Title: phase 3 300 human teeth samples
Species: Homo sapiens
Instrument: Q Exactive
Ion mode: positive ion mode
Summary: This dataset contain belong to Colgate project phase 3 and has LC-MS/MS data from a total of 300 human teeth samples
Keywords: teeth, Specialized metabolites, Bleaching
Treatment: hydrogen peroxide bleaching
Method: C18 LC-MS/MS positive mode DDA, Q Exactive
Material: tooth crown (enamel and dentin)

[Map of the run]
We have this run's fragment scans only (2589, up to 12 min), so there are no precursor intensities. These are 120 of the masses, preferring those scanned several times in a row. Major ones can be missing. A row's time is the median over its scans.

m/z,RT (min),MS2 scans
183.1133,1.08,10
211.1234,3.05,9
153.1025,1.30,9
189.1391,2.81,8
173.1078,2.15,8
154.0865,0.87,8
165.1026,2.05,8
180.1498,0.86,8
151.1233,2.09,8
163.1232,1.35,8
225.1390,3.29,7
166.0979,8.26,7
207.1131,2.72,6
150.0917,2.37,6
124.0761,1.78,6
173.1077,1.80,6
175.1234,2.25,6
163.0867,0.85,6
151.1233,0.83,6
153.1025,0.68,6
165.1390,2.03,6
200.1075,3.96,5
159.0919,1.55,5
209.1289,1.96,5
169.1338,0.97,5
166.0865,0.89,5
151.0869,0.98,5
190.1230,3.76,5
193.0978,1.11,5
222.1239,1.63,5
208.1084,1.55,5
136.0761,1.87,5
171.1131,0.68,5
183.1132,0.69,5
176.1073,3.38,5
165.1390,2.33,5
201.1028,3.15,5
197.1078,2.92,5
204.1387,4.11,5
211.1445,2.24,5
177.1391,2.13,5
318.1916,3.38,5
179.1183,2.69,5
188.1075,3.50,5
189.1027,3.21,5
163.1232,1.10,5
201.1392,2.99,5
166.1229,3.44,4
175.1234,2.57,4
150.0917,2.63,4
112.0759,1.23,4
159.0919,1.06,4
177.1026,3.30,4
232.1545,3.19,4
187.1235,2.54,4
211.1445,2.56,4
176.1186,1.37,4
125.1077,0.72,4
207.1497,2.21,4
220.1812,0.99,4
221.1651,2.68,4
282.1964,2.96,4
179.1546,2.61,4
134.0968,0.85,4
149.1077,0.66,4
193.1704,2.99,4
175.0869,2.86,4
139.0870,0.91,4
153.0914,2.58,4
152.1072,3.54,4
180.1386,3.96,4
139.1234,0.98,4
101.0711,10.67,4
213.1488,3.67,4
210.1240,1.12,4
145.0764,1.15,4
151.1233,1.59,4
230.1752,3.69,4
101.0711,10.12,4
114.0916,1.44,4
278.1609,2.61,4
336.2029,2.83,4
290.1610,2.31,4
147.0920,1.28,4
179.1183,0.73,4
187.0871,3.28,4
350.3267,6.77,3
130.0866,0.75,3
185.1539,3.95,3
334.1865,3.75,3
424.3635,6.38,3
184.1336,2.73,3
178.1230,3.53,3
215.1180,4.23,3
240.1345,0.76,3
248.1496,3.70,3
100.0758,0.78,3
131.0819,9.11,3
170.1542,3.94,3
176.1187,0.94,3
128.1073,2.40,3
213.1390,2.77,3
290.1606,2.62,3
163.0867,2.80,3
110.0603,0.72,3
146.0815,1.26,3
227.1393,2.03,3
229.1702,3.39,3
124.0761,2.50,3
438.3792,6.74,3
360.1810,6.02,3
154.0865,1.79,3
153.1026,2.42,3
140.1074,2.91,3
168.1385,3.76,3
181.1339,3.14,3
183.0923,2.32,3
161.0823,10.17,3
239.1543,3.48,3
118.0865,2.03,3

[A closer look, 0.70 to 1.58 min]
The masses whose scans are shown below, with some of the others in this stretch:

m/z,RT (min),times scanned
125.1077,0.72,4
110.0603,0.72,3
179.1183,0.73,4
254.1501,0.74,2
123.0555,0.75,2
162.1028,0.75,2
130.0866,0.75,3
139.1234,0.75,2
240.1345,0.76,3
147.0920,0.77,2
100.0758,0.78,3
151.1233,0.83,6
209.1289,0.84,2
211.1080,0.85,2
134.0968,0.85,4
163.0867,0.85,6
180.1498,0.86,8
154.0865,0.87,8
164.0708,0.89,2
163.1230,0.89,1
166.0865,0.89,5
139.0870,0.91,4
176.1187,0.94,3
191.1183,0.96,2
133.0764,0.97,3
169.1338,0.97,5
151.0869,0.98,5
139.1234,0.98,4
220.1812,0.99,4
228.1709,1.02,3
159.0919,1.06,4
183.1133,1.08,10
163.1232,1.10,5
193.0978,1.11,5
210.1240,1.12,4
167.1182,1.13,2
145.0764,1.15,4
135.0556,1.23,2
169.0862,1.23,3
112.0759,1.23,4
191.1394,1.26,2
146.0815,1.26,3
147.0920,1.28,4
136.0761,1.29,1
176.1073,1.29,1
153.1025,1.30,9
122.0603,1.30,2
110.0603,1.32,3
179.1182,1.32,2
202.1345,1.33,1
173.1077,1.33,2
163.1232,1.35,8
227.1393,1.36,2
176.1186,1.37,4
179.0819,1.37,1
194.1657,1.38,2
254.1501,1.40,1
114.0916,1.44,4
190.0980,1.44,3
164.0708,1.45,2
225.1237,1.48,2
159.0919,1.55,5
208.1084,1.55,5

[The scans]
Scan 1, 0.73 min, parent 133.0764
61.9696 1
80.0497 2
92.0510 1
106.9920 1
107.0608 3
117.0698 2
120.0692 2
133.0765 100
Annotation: The ion is C8H9N2+. (p = 0.99).
Assigned peaks:
  80.0497 C5H6N+
  107.0608 C6H7N2+
  120.0692 C7H8N2+•
  133.0765 C8H9N2+ (precursor)

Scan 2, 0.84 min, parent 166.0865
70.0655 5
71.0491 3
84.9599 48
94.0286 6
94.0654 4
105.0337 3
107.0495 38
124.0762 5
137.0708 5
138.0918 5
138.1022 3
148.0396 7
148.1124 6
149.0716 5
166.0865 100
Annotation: The ion is C9H12NO2+. May be an in-source fragment.

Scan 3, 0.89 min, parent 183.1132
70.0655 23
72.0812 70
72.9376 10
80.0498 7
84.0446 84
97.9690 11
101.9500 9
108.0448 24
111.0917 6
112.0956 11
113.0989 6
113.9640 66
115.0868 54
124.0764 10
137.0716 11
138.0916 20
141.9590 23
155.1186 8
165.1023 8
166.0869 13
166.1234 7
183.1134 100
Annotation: The ion is C9H15N2O2+. This scan alone may not settle the call. (p = 0.97).
Assigned peaks:
  70.0655 C4H8N+
  72.0812 C4H10N+
  80.0498 C5H6N+
  84.0446 C4H6NO+
  108.0448 C6H6NO+
  111.0917 C6H11N2+
  115.0868 C5H11N2O+
  124.0764 C7H10NO+
  137.0716 C7H9N2O+
  138.0916 C8H12NO+
  155.1186 C8H15N2O+
  165.1023 C9H13N2O+
  166.0869 C9H12NO2+
  183.1134 C9H15N2O2+ (precursor)

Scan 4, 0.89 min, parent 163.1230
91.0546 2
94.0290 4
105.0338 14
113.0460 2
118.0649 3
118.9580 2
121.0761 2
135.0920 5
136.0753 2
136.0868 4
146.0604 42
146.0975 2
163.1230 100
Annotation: Best ion formula, uncertain: C10H15N2+.

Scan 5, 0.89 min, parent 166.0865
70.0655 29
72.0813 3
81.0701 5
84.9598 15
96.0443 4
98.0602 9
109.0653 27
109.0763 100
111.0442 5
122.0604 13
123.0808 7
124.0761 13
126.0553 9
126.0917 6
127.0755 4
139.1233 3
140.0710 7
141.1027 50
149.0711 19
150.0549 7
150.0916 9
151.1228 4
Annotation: Best ion formula, uncertain: C9H12NO2+. May be an in-source fragment. Much of the strong signal is not assigned to this ion.

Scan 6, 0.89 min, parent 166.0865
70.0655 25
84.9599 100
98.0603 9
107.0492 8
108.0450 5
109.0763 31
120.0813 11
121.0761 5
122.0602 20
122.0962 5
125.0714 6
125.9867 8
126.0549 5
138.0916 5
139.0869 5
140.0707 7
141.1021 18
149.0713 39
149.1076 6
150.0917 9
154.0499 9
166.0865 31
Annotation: The ion is C9H12NO2+. May be an in-source fragment. Much of the strong signal is not assigned to this ion.

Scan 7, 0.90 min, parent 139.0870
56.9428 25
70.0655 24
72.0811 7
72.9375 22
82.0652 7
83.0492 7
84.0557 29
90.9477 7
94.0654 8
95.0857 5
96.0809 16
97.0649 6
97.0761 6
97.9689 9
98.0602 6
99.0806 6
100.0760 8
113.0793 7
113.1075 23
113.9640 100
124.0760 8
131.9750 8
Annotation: Best ion formula, uncertain: C7H11N2O+. Much of the strong signal is not assigned to this ion.

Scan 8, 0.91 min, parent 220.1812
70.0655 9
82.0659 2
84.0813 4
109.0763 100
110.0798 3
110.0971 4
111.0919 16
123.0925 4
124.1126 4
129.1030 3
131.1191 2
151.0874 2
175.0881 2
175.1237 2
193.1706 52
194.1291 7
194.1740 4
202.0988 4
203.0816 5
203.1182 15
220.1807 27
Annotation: Best ion formula, uncertain: C13H22N3+. (p = 0.70).
Assigned peaks:
  70.0655 C4H8N+
  109.0763 C6H9N2+
  111.0919 C6H11N2+
  124.1126 C8H14N+
  193.1706 C12H21N2+
  220.1807 C13H22N3+ (precursor)

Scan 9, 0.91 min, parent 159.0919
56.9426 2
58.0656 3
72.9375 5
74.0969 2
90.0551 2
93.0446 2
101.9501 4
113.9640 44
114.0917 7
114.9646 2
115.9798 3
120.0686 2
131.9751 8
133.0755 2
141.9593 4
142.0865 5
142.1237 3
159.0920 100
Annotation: Best ion formula, uncertain: C10H11N2+. This scan alone may not settle the call.

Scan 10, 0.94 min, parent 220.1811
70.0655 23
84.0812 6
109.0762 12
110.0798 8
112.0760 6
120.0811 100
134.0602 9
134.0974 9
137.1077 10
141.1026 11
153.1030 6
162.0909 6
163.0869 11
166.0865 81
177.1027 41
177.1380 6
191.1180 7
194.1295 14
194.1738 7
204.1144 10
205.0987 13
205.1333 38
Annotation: Best ion formula, uncertain: C13H22N3+. Much of the strong signal is not assigned to this ion.

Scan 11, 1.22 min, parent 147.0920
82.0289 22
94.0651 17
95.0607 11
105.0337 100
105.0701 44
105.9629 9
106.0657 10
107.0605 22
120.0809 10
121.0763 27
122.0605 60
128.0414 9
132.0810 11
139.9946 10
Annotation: Best ion formula, uncertain: C9H11N2+. This scan alone may not settle the call. Much of the strong signal is not assigned to this ion.

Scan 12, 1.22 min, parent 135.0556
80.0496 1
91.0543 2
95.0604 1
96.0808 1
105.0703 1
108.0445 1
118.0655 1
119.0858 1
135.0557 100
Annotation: The ion is C7H7N2O+.

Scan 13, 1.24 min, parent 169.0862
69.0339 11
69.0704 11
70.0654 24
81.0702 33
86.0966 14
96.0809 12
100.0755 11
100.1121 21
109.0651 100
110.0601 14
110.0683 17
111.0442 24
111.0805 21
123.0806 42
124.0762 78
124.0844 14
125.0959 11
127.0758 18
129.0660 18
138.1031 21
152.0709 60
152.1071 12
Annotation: Losses from the precursor: C2H2O to 127.0758, CO2 to 125.0959, CH2O2 to 123.0806, C2H4O2 to 109.0651. Small ions: 129.0660 C5H9N2O2+, 127.0758 C7H11O2+, 124.0762 C7H10NO+, 123.0806 C8H11O+, 111.0805 C7H11O+, 111.0442 C6H7O2+, 110.0601 C6H8NO+, 109.0651 C7H9O+, 96.0809 C6H10N+, 81.0702 C6H9+, 69.0704 C5H9+, 69.0339 C4H5O+.

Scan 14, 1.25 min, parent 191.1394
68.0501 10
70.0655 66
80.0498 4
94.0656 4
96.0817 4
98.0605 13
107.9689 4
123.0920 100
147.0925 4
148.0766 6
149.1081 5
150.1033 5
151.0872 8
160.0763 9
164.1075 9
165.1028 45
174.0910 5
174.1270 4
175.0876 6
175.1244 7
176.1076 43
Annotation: Best ion formula, uncertain: C8H19N2O3+. This scan alone may not settle the call. (p = 0.70).
Assigned peaks:
  68.0501 C4H6N+
  70.0655 C4H8N+
  80.0498 C5H6N+
  96.0817 C6H10N+
  98.0605 C5H8NO+
  123.0920 C7H11N2+

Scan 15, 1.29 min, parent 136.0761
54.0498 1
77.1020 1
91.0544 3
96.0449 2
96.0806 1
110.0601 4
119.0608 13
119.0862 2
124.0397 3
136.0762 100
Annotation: The ion is C8H10NO+.

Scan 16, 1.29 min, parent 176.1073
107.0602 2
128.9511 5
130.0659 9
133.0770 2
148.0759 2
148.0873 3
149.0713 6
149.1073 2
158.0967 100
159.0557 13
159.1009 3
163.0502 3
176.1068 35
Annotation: Likely formula C11H13NO ([M+H]+, ion C11H14NO+). (p = 0.73).
Assigned peaks:
  130.0659 C9H8N+
  158.0967 C11H12N+
  176.1068 C11H14NO+ (precursor)

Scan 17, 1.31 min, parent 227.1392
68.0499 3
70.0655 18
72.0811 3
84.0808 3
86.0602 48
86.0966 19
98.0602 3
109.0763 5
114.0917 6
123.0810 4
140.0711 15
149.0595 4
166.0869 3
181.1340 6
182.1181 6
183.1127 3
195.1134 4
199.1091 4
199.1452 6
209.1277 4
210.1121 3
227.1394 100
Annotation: Tentatively cyclo(L-Leu-L-4-Hyp), CC(C)CC1NC(=O)C2CC(O)CN2C1=O or a related isomer (C11H18N2O3, [M+H]+). (p = 0.56). Class: Carboxylic acids and derivatives.
Chance of each structure for C11H18N2O3 [M+H]+:
  cyclo(L-Leu-L-4-Hyp), CC(C)CC1NC(=O)C2CC(O)CN2C1=O, p=0.19
  CC(C)CC1NC(=O)C2C(O)CCN2C1=O, p=0.09
  CCC(C)C1NC(=O)C2CC(O)CN2C1=O, p=0.04
  none of these, p=0.68
Assigned peaks:
  68.0499 C4H6N+
  70.0655 C4H8N+
  72.0811 C4H10N+
  84.0808 C5H10N+
  86.0602 C4H8NO+
  86.0966 C5H12N+
  98.0602 C5H8NO+
  109.0763 C6H9N2+
  114.0917 C6H12NO+
  123.0810 C8H11O+
  140.0711 C7H10NO2+
  149.0595 C9H9O2+
  166.0869 C9H12NO2+
  181.1340 C10H17N2O+
  182.1181 C10H16NO2+
  183.1127 C9H15N2O2+
  195.1134 C10H15N2O2+
  199.1091 C9H15N2O3+
  199.1452 C10H19N2O2+
  210.1121 C11H16NO3+
  227.1394 C11H19N2O3+ (precursor)

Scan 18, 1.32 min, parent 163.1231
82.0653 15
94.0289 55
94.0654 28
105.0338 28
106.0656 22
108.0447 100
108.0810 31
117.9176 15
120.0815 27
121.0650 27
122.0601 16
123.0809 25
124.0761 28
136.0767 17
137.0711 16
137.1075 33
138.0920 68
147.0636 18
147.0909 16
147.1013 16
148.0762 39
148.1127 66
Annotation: The ion is C10H15N2+. This scan alone may not settle the call. Much of the strong signal is not assigned to this ion.

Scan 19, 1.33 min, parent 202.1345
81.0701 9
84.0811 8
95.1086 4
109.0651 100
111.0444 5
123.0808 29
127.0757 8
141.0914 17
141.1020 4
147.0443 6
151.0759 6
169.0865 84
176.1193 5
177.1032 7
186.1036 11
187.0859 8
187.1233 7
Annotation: Small ions: 123.0808 C8H11O+, 84.0811 C5H10N+, 81.0701 C6H9+.

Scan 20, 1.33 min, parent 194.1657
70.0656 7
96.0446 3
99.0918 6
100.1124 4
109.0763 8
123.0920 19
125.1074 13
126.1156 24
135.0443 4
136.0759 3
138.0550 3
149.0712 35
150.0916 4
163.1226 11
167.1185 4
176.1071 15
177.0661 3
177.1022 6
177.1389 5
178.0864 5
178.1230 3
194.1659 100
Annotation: Best ion formula, uncertain: C11H20N3+. Another ion of the same compound would help confirm this. (p = 0.82).
Assigned peaks:
  70.0656 C4H8N+
  99.0918 C5H11N2+
  100.1124 C6H14N+
  109.0763 C6H9N2+
  123.0920 C7H11N2+
  125.1074 C7H13N2+
  163.1226 C10H15N2+
  177.1389 C11H17N2+
  194.1659 C11H20N3+ (precursor)

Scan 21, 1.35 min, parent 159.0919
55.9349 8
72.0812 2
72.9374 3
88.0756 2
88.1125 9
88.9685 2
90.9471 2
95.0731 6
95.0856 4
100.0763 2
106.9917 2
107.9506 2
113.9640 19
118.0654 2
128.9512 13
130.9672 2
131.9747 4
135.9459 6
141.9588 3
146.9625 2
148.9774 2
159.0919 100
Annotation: The ion is C10H11N2+. This scan alone may not settle the call.

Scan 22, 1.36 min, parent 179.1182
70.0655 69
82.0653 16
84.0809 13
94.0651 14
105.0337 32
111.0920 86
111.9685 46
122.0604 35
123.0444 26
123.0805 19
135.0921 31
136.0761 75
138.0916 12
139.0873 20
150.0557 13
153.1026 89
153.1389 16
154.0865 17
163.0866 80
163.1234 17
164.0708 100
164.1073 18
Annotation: Best ion formula, uncertain: C10H15N2O+. (p = 0.75).
Assigned peaks:
  70.0655 C4H8N+
  82.0653 C5H8N+
  84.0809 C5H10N+
  94.0651 C6H8N+
  105.0337 C7H5O+
  111.0920 C6H11N2+
  122.0604 C7H8NO+
  123.0805 C8H11O+
  135.0921 C8H11N2+
  136.0761 C8H10NO+
  138.0916 C8H12NO+
  139.0873 C7H11N2O+
  153.1026 C8H13N2O+
  163.0866 C9H11N2O+

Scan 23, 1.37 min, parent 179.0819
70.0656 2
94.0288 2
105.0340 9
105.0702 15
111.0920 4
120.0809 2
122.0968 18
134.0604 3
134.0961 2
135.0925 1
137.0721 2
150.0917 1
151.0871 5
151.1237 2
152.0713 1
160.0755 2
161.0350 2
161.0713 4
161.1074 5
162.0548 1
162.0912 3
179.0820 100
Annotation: Best ion formula, uncertain: C9H11N2O2+. (p = 0.82).
Assigned peaks:
  70.0656 C4H8N+
  94.0288 C5H4NO+
  105.0340 C7H5O+
  105.0702 C8H9+
  120.0809 C8H10N+
  134.0604 C8H8NO+
  135.0925 C8H11N2+
  137.0721 C7H9N2O+
  151.0871 C8H11N2O+
  152.0713 C8H10NO2+
  161.0713 C9H9N2O+
  162.0548 C9H8NO2+
  179.0820 C9H11N2O2+ (precursor)

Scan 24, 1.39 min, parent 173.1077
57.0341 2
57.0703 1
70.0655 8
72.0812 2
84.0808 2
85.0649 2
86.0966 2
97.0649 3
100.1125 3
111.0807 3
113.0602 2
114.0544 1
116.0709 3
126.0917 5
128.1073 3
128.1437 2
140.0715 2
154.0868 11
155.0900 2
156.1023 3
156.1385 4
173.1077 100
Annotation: Best ion formula, uncertain: C11H13N2+. Another ion of the same compound would help confirm this.

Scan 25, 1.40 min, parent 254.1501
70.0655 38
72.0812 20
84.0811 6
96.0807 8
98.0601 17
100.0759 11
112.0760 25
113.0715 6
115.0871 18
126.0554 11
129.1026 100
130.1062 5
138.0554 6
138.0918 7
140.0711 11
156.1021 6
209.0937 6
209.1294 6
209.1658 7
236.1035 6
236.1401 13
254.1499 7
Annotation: Best ion formula, uncertain: C12H20N3O3+. This scan alone may not settle the call. (p = 0.74).
Assigned peaks:
  70.0655 C4H8N+
  72.0812 C4H10N+
  84.0811 C5H10N+
  96.0807 C6H10N+
  98.0601 C5H8NO+
  100.0759 C5H10NO+
  112.0760 C6H10NO+
  113.0715 C5H9N2O+
  115.0871 C5H11N2O+
  126.0554 C6H8NO2+
  129.1026 C6H13N2O+
  138.0554 C7H8NO2+
  138.0918 C8H12NO+
  140.0711 C7H10NO2+
  156.1021 C8H14NO2+
  209.1294 C11H17N2O2+
  236.1401 C12H18N3O2+
  254.1499 C12H20N3O3+ (precursor)

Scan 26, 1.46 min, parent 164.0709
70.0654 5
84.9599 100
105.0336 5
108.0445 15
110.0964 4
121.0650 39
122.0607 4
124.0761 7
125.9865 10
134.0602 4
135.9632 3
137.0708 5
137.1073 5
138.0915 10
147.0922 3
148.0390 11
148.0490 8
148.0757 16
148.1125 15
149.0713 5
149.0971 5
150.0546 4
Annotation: Best ion formula, uncertain: C9H10NO2+. Much of the strong signal is not assigned to this ion.

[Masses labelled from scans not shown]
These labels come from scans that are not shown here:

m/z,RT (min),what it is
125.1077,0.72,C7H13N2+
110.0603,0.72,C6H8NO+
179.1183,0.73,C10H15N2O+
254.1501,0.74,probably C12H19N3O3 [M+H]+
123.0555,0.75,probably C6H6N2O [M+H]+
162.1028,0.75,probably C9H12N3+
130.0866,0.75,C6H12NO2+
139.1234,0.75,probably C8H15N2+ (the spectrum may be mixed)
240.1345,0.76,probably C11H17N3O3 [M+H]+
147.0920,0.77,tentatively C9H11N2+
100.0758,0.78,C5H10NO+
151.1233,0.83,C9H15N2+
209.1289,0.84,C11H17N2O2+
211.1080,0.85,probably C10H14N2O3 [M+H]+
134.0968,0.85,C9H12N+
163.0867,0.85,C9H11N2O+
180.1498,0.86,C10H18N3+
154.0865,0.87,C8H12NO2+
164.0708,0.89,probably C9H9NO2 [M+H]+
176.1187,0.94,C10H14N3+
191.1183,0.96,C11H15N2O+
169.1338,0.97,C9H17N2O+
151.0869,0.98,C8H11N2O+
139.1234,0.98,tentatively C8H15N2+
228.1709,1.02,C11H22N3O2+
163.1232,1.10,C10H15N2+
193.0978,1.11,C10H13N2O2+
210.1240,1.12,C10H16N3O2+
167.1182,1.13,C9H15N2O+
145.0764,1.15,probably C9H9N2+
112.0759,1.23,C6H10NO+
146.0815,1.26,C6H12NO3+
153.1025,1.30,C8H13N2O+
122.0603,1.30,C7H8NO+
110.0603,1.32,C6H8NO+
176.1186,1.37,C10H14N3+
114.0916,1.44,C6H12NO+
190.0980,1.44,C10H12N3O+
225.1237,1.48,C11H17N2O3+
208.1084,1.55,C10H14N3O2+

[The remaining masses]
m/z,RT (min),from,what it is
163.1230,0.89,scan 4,tentatively C10H15N2+
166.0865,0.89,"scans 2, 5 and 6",probably C9H12NO2+
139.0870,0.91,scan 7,tentatively C7H11N2O+ (the spectrum may be mixed)
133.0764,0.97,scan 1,C8H9N2+
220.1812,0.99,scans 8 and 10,tentatively C13H22N3+
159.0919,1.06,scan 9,tentatively C10H11N2+
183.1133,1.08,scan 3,probably C9H15N2O2+
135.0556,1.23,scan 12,probably C7H7N2O+
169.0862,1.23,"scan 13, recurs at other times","unlabelled (perhaps background, or a peak's tail)"
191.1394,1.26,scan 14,tentatively C8H19N2O3+
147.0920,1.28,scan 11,tentatively C9H11N2+ (the spectrum may be mixed)
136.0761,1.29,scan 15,probably C8H10NO+
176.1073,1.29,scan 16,probably C11H13NO [M+H]+
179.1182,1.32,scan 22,tentatively C10H15N2O+
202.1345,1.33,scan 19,unlabelled
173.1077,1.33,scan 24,tentatively C11H13N2+
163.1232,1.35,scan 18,probably C10H15N2+ (the spectrum may be mixed)
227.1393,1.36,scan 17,"tentatively cyclo(L-Leu-L-4-Hyp) or an isomer, C11H18N2O3 [M+H]+"
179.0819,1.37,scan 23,tentatively C9H11N2O2+
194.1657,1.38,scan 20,tentatively C11H20N3+
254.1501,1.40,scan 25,tentatively C12H20N3O3+
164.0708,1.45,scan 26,tentatively C9H10NO2+ (the spectrum may be mixed)
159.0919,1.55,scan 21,probably C10H11N2+